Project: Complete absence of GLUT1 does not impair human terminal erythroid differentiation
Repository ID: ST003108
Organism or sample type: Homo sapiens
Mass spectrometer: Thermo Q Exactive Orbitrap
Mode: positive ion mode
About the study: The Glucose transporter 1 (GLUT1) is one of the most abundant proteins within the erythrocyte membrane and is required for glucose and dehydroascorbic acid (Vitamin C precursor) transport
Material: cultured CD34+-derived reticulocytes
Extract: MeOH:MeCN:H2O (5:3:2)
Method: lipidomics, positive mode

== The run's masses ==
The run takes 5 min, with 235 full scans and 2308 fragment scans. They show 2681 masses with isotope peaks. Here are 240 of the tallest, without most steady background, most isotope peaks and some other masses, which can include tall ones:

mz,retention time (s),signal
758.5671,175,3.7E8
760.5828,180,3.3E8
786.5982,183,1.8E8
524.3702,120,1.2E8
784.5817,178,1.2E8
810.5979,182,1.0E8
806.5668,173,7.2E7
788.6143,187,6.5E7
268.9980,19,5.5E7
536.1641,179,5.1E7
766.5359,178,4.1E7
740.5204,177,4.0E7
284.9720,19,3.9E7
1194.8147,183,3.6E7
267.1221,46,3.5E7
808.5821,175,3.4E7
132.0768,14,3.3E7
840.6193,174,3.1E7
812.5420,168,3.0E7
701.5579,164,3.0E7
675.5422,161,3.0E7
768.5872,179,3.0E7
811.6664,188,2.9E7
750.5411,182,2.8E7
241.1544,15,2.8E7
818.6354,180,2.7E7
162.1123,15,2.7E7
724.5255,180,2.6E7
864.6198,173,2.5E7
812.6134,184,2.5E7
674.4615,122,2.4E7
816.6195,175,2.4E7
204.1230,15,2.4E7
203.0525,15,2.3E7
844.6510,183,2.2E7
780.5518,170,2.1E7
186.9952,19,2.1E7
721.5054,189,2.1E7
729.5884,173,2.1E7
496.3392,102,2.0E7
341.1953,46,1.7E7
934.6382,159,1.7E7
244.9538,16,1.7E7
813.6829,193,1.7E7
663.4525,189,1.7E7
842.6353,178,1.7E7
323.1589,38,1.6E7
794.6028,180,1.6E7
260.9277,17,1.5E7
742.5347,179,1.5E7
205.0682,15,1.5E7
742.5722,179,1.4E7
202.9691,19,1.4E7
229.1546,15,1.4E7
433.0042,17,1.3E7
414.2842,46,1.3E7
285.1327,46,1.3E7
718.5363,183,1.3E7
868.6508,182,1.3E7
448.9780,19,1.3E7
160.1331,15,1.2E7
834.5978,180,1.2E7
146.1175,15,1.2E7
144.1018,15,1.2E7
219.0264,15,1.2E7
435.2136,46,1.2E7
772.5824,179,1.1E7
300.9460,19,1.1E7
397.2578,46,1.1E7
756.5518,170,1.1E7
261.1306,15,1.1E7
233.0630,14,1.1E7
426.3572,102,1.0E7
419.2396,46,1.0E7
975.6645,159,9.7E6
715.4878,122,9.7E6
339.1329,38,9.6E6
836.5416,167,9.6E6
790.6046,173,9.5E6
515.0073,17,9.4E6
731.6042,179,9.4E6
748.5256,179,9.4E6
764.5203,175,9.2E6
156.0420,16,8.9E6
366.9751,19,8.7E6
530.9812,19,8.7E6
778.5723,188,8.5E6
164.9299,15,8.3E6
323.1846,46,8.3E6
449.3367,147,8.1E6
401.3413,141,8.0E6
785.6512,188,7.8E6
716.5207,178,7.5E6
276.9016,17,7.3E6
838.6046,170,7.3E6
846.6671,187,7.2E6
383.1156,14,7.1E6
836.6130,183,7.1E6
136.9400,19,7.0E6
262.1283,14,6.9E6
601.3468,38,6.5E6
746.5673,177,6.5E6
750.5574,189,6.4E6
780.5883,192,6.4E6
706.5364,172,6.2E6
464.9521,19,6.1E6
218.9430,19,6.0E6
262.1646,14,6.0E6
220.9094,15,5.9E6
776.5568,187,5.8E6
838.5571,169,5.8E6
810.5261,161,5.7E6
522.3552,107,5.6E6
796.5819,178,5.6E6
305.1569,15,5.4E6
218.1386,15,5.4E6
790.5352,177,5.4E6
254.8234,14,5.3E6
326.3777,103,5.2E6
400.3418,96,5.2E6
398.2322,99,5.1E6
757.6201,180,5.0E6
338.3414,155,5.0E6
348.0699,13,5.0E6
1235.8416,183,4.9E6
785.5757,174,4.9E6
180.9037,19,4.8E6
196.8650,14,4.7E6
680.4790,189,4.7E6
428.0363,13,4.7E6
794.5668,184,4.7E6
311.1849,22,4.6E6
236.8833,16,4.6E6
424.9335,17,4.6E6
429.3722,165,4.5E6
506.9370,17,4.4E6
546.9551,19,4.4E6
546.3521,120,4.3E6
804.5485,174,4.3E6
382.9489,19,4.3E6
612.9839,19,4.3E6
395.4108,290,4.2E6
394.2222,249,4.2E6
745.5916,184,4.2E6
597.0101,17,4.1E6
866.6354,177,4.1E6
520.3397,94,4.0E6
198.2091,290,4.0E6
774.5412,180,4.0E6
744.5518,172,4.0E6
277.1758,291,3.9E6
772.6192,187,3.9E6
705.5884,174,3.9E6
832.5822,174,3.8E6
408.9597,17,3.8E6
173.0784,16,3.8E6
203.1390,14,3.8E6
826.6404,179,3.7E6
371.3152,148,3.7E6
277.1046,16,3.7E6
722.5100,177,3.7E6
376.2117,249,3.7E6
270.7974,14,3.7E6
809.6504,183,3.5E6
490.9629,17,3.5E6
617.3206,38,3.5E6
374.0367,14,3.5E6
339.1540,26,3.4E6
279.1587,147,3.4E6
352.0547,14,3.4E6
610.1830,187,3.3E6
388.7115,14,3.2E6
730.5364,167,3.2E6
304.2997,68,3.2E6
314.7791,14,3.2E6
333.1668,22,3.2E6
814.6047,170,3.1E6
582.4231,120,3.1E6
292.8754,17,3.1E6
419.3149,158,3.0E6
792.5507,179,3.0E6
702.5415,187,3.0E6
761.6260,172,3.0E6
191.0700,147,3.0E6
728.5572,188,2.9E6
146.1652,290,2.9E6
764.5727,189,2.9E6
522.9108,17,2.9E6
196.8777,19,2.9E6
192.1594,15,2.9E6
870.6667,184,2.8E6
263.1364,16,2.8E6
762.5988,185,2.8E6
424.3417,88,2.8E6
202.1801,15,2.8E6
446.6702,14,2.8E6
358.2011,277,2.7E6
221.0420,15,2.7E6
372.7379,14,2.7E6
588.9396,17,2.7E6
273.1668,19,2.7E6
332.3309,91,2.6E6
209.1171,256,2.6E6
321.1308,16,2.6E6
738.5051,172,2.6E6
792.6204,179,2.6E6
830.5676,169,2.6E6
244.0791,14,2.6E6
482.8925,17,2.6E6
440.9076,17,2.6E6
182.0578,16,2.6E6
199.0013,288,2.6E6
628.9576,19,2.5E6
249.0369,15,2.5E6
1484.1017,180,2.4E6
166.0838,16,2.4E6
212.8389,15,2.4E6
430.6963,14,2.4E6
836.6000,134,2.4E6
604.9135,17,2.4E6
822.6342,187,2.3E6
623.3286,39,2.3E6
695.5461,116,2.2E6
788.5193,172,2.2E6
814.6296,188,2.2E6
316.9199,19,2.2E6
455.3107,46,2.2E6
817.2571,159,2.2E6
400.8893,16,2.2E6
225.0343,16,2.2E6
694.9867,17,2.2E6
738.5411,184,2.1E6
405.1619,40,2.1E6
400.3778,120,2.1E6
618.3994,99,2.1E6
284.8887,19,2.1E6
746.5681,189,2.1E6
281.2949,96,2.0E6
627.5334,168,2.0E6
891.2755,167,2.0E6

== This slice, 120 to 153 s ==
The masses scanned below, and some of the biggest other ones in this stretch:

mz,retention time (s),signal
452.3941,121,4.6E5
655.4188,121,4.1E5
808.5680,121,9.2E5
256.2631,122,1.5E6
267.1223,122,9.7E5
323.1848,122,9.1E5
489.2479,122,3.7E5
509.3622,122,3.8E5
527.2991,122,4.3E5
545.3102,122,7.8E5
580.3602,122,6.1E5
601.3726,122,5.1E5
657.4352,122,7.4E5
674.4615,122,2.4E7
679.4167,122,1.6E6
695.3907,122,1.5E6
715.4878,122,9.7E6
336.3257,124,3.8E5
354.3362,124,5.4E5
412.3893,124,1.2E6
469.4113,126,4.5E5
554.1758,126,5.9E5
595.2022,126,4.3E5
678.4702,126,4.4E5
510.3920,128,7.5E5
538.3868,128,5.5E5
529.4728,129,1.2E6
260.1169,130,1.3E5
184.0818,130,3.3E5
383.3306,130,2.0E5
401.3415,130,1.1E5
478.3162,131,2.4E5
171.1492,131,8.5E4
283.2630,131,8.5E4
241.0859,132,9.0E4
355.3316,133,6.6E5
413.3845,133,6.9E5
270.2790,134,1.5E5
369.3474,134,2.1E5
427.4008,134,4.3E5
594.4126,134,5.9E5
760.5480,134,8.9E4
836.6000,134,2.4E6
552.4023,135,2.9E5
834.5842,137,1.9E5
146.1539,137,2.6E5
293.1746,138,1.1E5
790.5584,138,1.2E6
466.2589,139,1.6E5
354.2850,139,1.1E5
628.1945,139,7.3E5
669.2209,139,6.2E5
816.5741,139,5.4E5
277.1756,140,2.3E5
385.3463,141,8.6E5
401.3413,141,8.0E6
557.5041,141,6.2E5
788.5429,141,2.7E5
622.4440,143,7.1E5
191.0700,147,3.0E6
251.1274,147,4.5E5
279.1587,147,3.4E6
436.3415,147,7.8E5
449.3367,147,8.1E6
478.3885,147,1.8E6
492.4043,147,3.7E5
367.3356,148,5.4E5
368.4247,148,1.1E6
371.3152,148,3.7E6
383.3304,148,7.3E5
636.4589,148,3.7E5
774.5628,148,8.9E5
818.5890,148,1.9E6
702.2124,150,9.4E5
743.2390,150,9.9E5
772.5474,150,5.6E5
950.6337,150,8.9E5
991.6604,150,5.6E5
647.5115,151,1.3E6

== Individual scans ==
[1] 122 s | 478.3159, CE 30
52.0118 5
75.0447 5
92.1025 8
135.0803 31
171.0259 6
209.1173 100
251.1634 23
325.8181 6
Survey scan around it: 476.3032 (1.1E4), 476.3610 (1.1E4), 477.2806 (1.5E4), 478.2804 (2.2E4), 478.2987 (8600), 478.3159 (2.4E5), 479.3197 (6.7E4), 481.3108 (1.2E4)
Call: [M+NH4]+ of C27H40O6; best candidate, uncertain: CC(C)OCC(O)COc1ccc(C(C)(C)c2ccc(OCC(O)COC(C)C)cc2)cc1. Confidence 0.60. Class: Benzene and substituted derivatives.
Assigned peaks:
209.1173 C12H17O3+
135.0803 C9H11O+
75.0447 C3H7O2+
Possible structures for C27H40O6 [M+NH4]+ (probability):
CC(C)OCC(O)COc1ccc(C(C)(C)c2ccc(OCC(O)COC(C)C)cc2)cc1 (60%)
something else (40%)

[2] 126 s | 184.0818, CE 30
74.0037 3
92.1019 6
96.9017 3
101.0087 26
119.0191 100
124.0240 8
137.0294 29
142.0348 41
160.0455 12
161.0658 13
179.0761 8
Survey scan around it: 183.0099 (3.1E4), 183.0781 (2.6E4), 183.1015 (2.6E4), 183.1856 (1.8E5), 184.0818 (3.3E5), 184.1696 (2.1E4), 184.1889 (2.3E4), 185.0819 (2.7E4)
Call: Reads as magnesium adduct ion (MgC7H14NO3+). Confidence 0.67.

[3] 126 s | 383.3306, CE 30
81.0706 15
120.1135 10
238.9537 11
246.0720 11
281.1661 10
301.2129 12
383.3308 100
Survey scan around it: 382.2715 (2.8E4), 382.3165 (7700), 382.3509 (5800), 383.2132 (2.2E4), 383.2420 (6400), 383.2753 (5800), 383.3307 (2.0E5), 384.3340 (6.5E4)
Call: Ion formula C27H43O+; adduct and structure open. A better scan would help confirm this.

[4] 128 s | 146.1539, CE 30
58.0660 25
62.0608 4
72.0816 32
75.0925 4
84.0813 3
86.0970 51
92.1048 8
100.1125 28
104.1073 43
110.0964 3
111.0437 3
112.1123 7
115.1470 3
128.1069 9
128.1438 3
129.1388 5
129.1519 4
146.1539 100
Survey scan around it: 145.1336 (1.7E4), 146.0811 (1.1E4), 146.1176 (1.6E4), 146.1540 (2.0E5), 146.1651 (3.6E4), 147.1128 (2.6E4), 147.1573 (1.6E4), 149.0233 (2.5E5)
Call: C8H20NO+; most likely C8H19NO as [M+H]+. No structure assigned. Confidence 0.86. Class: Organonitrogen compounds.
Assigned peaks:
146.1539 C8H20NO+ precursor
128.1438 C8H18N+
112.1123 C7H14N+
104.1073 C5H14NO+
100.1125 C6H14N+
86.0970 C5H12N+
84.0813 C5H10N+
72.0816 C4H10N+
62.0608 C2H8NO+
58.0660 C3H8N+

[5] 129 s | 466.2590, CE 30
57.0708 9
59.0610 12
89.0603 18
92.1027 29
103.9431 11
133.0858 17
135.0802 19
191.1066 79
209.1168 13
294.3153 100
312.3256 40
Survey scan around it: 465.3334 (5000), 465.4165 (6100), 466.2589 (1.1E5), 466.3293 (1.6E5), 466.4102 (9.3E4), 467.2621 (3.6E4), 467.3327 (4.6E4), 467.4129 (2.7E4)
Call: Ion formula C28H36NO5+; adduct and structure open. A better scan would help confirm this. Much of the strong signal is not assigned to this ion. The spectrum may be mixed.

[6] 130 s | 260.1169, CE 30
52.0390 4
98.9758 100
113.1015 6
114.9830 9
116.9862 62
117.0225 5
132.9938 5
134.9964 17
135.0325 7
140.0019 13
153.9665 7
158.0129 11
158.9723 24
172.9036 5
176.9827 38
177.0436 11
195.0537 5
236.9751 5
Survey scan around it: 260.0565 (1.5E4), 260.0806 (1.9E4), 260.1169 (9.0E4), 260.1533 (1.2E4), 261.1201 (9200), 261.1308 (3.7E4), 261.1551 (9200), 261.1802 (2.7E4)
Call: Reads as calcium adduct ion (CaC10H22NO4+). Confidence 0.93.

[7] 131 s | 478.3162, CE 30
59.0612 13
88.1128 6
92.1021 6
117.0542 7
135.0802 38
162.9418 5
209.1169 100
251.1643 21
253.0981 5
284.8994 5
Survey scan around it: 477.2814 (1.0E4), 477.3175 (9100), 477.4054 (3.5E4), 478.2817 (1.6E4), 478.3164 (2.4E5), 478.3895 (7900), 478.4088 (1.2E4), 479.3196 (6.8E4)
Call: Tentatively CC(C)OCC(O)COc1ccc(C(C)(C)c2ccc(OCC(O)COC(C)C)cc2)cc1 or a related isomer (C27H40O6, [M+NH4]+). Confidence 0.51. Class: Benzene and substituted derivatives.
Assigned peaks:
251.1643 C15H23O3+
209.1169 C12H17O3+
135.0802 C9H11O+
117.0542 C5H9O3+
Possible structures for C27H40O6 [M+NH4]+ (probability):
CC(C)OCC(O)COc1ccc(C(C)(C)c2ccc(OCC(O)COC(C)C)cc2)cc1 (41%)
something else (59%)

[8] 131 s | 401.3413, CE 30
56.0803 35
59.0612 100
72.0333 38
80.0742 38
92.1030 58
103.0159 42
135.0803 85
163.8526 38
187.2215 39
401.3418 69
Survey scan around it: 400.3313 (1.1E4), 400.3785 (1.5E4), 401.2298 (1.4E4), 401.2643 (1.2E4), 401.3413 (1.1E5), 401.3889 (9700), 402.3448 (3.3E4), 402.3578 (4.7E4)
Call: Ion formula C27H45O2+; adduct and structure open. A better scan would help confirm this.

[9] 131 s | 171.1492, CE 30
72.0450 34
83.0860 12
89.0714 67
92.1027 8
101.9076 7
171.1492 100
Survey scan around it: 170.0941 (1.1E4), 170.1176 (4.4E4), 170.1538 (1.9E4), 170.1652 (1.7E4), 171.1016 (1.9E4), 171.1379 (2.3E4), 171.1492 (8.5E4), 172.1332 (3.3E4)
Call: C9H19N2O+; most likely C9H18N2O as [M+H]+. No structure assigned. Confidence 0.98.
Assigned peaks:
171.1492 C9H19N2O+ precursor
89.0714 C3H9N2O+
83.0860 C6H11+
72.0450 C3H6NO+
Possible structures for C9H18N2O [M+H]+ (probability):
3-Cyclohexyl-1,1-dimethylurea, CN(C)C(=O)NC1CCCCC1 (27%)
something else (73%)

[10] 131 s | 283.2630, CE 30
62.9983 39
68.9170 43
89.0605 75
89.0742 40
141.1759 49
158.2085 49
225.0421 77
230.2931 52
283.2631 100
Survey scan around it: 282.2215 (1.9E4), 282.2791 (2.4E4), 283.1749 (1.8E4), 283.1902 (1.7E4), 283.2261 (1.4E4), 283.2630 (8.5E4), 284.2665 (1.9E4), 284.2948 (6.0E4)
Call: Tentative composition C18H35O2+. Much of the strong signal is not assigned to this ion.

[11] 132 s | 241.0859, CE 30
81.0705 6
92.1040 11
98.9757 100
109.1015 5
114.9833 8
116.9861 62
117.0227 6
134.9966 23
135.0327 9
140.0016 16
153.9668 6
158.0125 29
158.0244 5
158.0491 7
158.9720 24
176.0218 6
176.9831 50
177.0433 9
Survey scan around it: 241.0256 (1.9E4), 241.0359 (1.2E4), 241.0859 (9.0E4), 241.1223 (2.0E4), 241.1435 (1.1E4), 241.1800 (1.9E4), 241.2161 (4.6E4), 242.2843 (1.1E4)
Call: Reads as calcium adduct ion (CaC9H17N2O3+). Confidence 0.76. The spectrum may be mixed.

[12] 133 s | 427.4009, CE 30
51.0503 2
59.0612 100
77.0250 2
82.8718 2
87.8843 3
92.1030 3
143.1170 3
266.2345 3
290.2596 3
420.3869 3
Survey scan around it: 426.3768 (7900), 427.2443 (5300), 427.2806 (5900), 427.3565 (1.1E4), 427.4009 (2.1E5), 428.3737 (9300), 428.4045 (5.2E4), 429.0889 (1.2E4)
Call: Candidate ion formulas, none certain: C24H51N4O2+ 0.37.

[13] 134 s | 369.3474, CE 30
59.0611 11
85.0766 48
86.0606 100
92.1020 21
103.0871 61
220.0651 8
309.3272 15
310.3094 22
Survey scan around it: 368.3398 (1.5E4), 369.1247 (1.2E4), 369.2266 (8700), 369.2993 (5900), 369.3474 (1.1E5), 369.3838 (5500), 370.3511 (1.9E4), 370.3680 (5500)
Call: C22H45N2O2+; most likely C22H44N2O2 as [M+H]+. No structure assigned. Confidence 0.97.
Assigned peaks:
309.3272 C20H41N2+
103.0871 C4H11N2O+
86.0606 C4H8NO+
85.0766 C4H9N2+
59.0611 C2H7N2+
Possible structures for C22H44N2O2 [M+H]+ (probability):
CCCCCCCCCCCCCCCCCC(=O)NCCNC(C)=O (in silico) (17%)
something else (83%)

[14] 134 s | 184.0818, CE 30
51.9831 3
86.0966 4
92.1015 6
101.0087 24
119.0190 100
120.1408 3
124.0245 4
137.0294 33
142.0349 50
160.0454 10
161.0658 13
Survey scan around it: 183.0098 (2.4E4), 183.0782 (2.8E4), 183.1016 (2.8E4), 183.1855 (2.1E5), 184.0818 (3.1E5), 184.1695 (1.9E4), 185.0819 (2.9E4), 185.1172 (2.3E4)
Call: Reads as magnesium adduct ion (MgC7H14NO3+). Confidence 0.67.

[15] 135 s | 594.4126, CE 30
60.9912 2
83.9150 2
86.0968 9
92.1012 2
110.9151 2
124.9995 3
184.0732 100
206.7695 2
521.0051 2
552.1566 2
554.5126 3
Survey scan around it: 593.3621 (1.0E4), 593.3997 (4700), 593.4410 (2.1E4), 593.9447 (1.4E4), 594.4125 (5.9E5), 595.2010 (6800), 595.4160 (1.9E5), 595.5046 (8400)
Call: C30H61NO8P+; most likely C30H60NO8P as [M+H]+. No structure assigned. Confidence 0.92. Class: Glycerophospholipids.
Assigned peaks:
184.0732 C5H15NO4P+
86.0968 C5H12N+

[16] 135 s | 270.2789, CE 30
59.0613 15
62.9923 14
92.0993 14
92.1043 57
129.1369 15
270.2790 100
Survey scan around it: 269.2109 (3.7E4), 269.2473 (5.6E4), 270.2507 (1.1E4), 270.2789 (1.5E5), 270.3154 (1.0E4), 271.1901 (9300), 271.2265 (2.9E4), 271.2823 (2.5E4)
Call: Tentative composition C17H36NO+. A better scan would help confirm this.

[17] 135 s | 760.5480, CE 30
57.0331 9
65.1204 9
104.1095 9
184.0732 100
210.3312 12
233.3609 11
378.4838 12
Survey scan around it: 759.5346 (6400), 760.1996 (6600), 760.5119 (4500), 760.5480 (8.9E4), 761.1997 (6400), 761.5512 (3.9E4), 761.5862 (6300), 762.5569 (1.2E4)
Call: Tentative composition C41H79NO9P+.
Assigned peaks:
184.0732 C5H15NO4P+
57.0331 C3H5O+

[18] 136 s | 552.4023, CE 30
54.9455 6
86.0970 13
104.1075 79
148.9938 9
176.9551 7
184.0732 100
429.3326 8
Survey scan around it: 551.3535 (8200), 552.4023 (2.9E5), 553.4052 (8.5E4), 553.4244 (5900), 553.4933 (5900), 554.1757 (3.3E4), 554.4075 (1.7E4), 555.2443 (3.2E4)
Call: Fragments are those of a lysophosphatidylcholine. Mass fits LPC 20:0, C28H58NO7P, as [M+H]+. Branching and the place of the chain on the backbone are not determined.
Assigned peaks:
184.0732 C5H15NO4P+
104.1075 C5H14NO+
86.0970 C5H12N+

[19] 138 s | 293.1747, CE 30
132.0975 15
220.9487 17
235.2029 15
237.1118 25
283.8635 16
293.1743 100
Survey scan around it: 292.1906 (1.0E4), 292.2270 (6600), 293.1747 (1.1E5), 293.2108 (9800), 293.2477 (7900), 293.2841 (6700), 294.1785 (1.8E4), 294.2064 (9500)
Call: Tentative composition C17H25O4+.

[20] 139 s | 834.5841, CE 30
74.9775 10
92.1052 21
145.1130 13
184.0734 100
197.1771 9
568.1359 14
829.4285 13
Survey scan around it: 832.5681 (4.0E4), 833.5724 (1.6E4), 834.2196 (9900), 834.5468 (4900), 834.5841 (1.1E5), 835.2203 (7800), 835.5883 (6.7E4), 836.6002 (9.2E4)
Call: Tentative composition C44H85NO11P+. This ion alone may not settle the call. Confidence 0.53.
Assigned peaks:
184.0734 C5H15NO4P+

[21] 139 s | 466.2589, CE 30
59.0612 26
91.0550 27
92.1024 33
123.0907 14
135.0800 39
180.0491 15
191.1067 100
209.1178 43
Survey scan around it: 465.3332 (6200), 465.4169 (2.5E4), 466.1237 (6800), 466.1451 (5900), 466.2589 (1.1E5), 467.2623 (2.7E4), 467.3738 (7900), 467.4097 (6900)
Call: Tentative composition C28H36NO5+. A better scan would help confirm this. Confidence 0.79.
Assigned peaks:
209.1178 C12H17O3+
191.1067 C12H15O2+
135.0800 C9H11O+
91.0550 C7H7+

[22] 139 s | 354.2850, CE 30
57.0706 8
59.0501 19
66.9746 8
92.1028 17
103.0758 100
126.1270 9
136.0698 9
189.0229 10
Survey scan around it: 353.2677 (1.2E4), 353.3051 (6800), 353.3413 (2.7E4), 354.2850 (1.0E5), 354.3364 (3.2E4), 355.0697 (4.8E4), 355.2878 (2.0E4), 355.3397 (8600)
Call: Tentative composition C17H40NO6+. Confidence 0.71. Class: Organooxygen compounds.
Assigned peaks:
103.0758 C5H11O2+
59.0501 C3H7O+
57.0706 C4H9+
Possible structures for C17H36O6 [M+NH4]+ (probability):
CCCCCCOCCOCCOCCOCCOCCOC (11%)
1,7-bis[2-(2-methoxyethoxy)ethoxy]heptane, COCCOCCOCCCCCCCOCCOCCOC (3%)
something else (86%)

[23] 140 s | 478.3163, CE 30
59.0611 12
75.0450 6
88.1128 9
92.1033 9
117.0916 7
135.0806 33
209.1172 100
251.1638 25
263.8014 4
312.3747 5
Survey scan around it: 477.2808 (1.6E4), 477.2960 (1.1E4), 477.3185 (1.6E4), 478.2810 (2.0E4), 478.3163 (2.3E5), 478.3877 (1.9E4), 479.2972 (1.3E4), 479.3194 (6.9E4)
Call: Tentatively CC(C)OCC(O)COc1ccc(C(C)(C)c2ccc(OCC(O)COC(C)C)cc2)cc1 or a related isomer (C27H40O6, [M+NH4]+). Confidence 0.51. Class: Benzene and substituted derivatives.
Assigned peaks:
209.1172 C12H17O3+
135.0806 C9H11O+
117.0916 C6H13O2+
75.0450 C3H7O2+
Possible structures for C27H40O6 [M+NH4]+ (probability):
CC(C)OCC(O)COc1ccc(C(C)(C)c2ccc(OCC(O)COC(C)C)cc2)cc1 (41%)
something else (59%)

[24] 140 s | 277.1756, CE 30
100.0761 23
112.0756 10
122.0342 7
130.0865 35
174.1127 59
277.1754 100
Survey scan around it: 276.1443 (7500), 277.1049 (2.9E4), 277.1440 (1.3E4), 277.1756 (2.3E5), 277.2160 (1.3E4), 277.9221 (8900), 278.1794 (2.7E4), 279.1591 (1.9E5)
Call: Tentative composition C12H25N2O5+. Confidence 0.81.
Assigned peaks:
277.1754 C12H25N2O5+ precursor
174.1127 C8H16NO3+
130.0865 C6H12NO2+
112.0756 C6H10NO+
100.0761 C5H10NO+

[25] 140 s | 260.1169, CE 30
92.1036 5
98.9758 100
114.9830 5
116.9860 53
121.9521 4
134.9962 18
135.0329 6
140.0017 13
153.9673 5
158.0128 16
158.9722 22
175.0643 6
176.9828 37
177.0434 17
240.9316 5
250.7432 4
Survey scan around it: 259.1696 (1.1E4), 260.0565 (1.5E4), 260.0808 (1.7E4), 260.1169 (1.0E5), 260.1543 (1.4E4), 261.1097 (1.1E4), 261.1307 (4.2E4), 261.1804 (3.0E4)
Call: Reads as calcium adduct ion (CaC10H22NO4+). Confidence 0.93.

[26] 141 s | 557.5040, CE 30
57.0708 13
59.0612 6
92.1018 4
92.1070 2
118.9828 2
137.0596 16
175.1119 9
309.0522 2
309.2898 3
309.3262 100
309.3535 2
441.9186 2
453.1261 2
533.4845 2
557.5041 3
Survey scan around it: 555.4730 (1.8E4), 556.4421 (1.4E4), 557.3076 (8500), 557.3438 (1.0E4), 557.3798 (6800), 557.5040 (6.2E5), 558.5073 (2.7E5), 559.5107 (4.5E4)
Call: Formula only (level 4): C36H64N2O2, [M+H]+.
Assigned peaks:
557.5041 C36H65N2O2+ precursor
309.3262 C20H41N2+
175.1119 C12H15O+
137.0596 C8H9O2+
59.0612 C2H7N2+
57.0708 C4H9+

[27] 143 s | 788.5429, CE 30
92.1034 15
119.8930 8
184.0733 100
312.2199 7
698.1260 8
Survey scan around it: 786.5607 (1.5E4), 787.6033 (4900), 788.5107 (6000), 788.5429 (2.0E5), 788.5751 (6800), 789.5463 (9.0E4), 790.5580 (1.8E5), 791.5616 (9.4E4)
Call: Ion formula C42H79NO10P+; adduct and structure open. Confidence 0.92. Class: Glycerophospholipids.
Assigned peaks:
184.0733 C5H15NO4P+

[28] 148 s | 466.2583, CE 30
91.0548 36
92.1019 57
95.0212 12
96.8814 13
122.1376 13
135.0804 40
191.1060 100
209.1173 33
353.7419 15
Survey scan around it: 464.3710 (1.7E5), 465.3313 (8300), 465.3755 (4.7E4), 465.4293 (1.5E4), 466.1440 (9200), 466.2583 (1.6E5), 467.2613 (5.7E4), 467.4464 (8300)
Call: Ion formula C28H36NO5+; adduct and structure open. This ion alone may not settle the call.

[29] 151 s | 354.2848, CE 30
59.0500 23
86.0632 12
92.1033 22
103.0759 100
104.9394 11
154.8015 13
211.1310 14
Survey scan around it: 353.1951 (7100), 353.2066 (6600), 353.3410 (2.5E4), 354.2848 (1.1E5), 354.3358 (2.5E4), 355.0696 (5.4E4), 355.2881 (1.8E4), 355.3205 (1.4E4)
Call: C17H40NO6+; most likely C17H36O6 as [M+NH4]+. No structure assigned. Confidence 0.88. Class: Organooxygen compounds. A better scan would help confirm this.
Assigned peaks:
103.0759 C5H11O2+
59.0500 C3H7O+
Possible structures for C17H36O6 [M+NH4]+ (probability):
CCCCOCCOCCOCOCCOCCOCCCC (38%)
something else (62%)

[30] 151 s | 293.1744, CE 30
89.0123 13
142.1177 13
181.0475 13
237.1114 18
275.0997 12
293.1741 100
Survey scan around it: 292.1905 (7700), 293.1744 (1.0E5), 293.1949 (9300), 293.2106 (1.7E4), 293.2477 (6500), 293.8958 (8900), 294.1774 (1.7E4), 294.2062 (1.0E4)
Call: Tentative composition C17H25O4+. A better scan would help confirm this.

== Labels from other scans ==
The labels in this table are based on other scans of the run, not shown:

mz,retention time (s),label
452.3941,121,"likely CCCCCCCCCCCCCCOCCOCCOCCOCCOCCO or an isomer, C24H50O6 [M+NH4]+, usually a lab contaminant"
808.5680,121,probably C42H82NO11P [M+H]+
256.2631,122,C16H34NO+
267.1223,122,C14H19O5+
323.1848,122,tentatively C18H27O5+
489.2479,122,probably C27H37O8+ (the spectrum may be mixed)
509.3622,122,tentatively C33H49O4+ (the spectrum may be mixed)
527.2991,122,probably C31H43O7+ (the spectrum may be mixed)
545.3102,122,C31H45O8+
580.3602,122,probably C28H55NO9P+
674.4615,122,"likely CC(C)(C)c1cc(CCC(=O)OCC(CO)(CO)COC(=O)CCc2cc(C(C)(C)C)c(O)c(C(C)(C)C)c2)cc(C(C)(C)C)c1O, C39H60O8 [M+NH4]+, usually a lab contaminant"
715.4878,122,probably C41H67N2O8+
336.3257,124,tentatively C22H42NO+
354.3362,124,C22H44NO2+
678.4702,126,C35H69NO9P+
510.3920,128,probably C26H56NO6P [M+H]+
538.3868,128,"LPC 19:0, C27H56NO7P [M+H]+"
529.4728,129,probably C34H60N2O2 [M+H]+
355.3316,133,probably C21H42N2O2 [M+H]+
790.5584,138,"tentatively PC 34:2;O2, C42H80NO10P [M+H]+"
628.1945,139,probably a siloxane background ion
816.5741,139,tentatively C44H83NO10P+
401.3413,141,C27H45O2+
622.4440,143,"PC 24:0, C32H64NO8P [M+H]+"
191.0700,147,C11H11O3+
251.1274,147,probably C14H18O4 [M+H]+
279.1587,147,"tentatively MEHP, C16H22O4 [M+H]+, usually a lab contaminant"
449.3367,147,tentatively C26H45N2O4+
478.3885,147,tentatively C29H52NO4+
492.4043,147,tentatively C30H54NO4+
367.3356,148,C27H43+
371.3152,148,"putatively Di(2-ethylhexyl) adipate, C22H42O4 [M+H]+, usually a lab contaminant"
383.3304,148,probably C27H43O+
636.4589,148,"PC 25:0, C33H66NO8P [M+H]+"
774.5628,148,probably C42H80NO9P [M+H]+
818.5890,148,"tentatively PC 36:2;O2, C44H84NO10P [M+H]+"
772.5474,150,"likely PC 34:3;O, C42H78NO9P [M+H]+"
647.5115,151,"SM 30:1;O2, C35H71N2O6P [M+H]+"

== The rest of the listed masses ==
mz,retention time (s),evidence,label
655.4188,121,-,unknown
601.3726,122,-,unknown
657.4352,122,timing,"probably [M+H]+ of the molecule that gives 674.4615 (C39H60O8), usually a lab contaminant"
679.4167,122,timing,"probably [M+Na]+ of the molecule that gives 674.4615 (C39H60O8), usually a lab contaminant"
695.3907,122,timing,"probably [M+K]+ of the molecule that gives 674.4615 (C39H60O8), usually a lab contaminant"
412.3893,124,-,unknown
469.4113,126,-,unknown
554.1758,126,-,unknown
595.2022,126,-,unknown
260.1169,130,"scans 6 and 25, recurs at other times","probably a calcium adduct ion (perhaps background, or a peak's tail)"
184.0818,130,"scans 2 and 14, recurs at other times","probably a magnesium adduct ion (perhaps background, or a peak's tail)"
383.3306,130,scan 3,probably C27H43O+
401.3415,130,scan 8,probably C27H45O2+
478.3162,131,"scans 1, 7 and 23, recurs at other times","tentatively CC(C)OCC(O)COc1ccc(C(C)(C)c2ccc(OCC(O)COC(C)C)cc2)cc1, C27H40O6 [M+NH4]+, usually a lab contaminant (perhaps background, or a peak's tail)"
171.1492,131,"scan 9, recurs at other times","probably C9H18N2O [M+H]+ (perhaps background, or a peak's tail)"
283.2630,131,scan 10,tentatively C18H35O2+ (the spectrum may be mixed)
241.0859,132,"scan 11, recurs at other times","probably a calcium adduct ion (perhaps background, or a peak's tail)"
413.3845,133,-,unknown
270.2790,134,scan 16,tentatively C17H36NO+
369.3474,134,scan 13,probably C22H44N2O2 [M+H]+
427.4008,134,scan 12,unknown
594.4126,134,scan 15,probably C30H60NO8P [M+H]+
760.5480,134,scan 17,tentatively C41H79NO9P+
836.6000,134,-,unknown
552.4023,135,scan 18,"LPC 20:0, C28H58NO7P [M+H]+"
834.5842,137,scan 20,tentatively C44H85NO11P+
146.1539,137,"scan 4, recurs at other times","probably C8H19NO [M+H]+ (perhaps background, or a peak's tail)"
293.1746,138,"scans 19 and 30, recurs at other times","tentatively C17H25O4+ (perhaps background, or a peak's tail)"
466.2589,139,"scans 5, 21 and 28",probably C28H36NO5+ (the spectrum may be mixed)
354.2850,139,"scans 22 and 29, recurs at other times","probably C17H36O6 [M+NH4]+ (perhaps background, or a peak's tail)"
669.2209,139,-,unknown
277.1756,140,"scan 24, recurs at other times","tentatively C12H25N2O5+ (perhaps background, or a peak's tail)"
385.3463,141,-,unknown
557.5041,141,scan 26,probably C36H64N2O2 [M+H]+
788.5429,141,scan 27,C42H79NO10P+
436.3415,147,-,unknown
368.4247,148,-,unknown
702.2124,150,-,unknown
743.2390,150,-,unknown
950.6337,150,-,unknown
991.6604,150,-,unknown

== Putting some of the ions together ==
- At 122 s, 4 masses probably come from one molecule, likely CC(C)(C)c1cc(CCC(=O)OCC(CO)(CO)COC(=O)CCc2cc(C(C)(C)C)c(O)c(C(C)(C)C)c2)cc(C(C)(C)C)c1O (C39H60O8), usually a lab contaminant: 674.4615 [M+NH4]+, 657.4352 [M+H]+, 679.4167 [M+Na]+ and 695.3907 [M+K]+.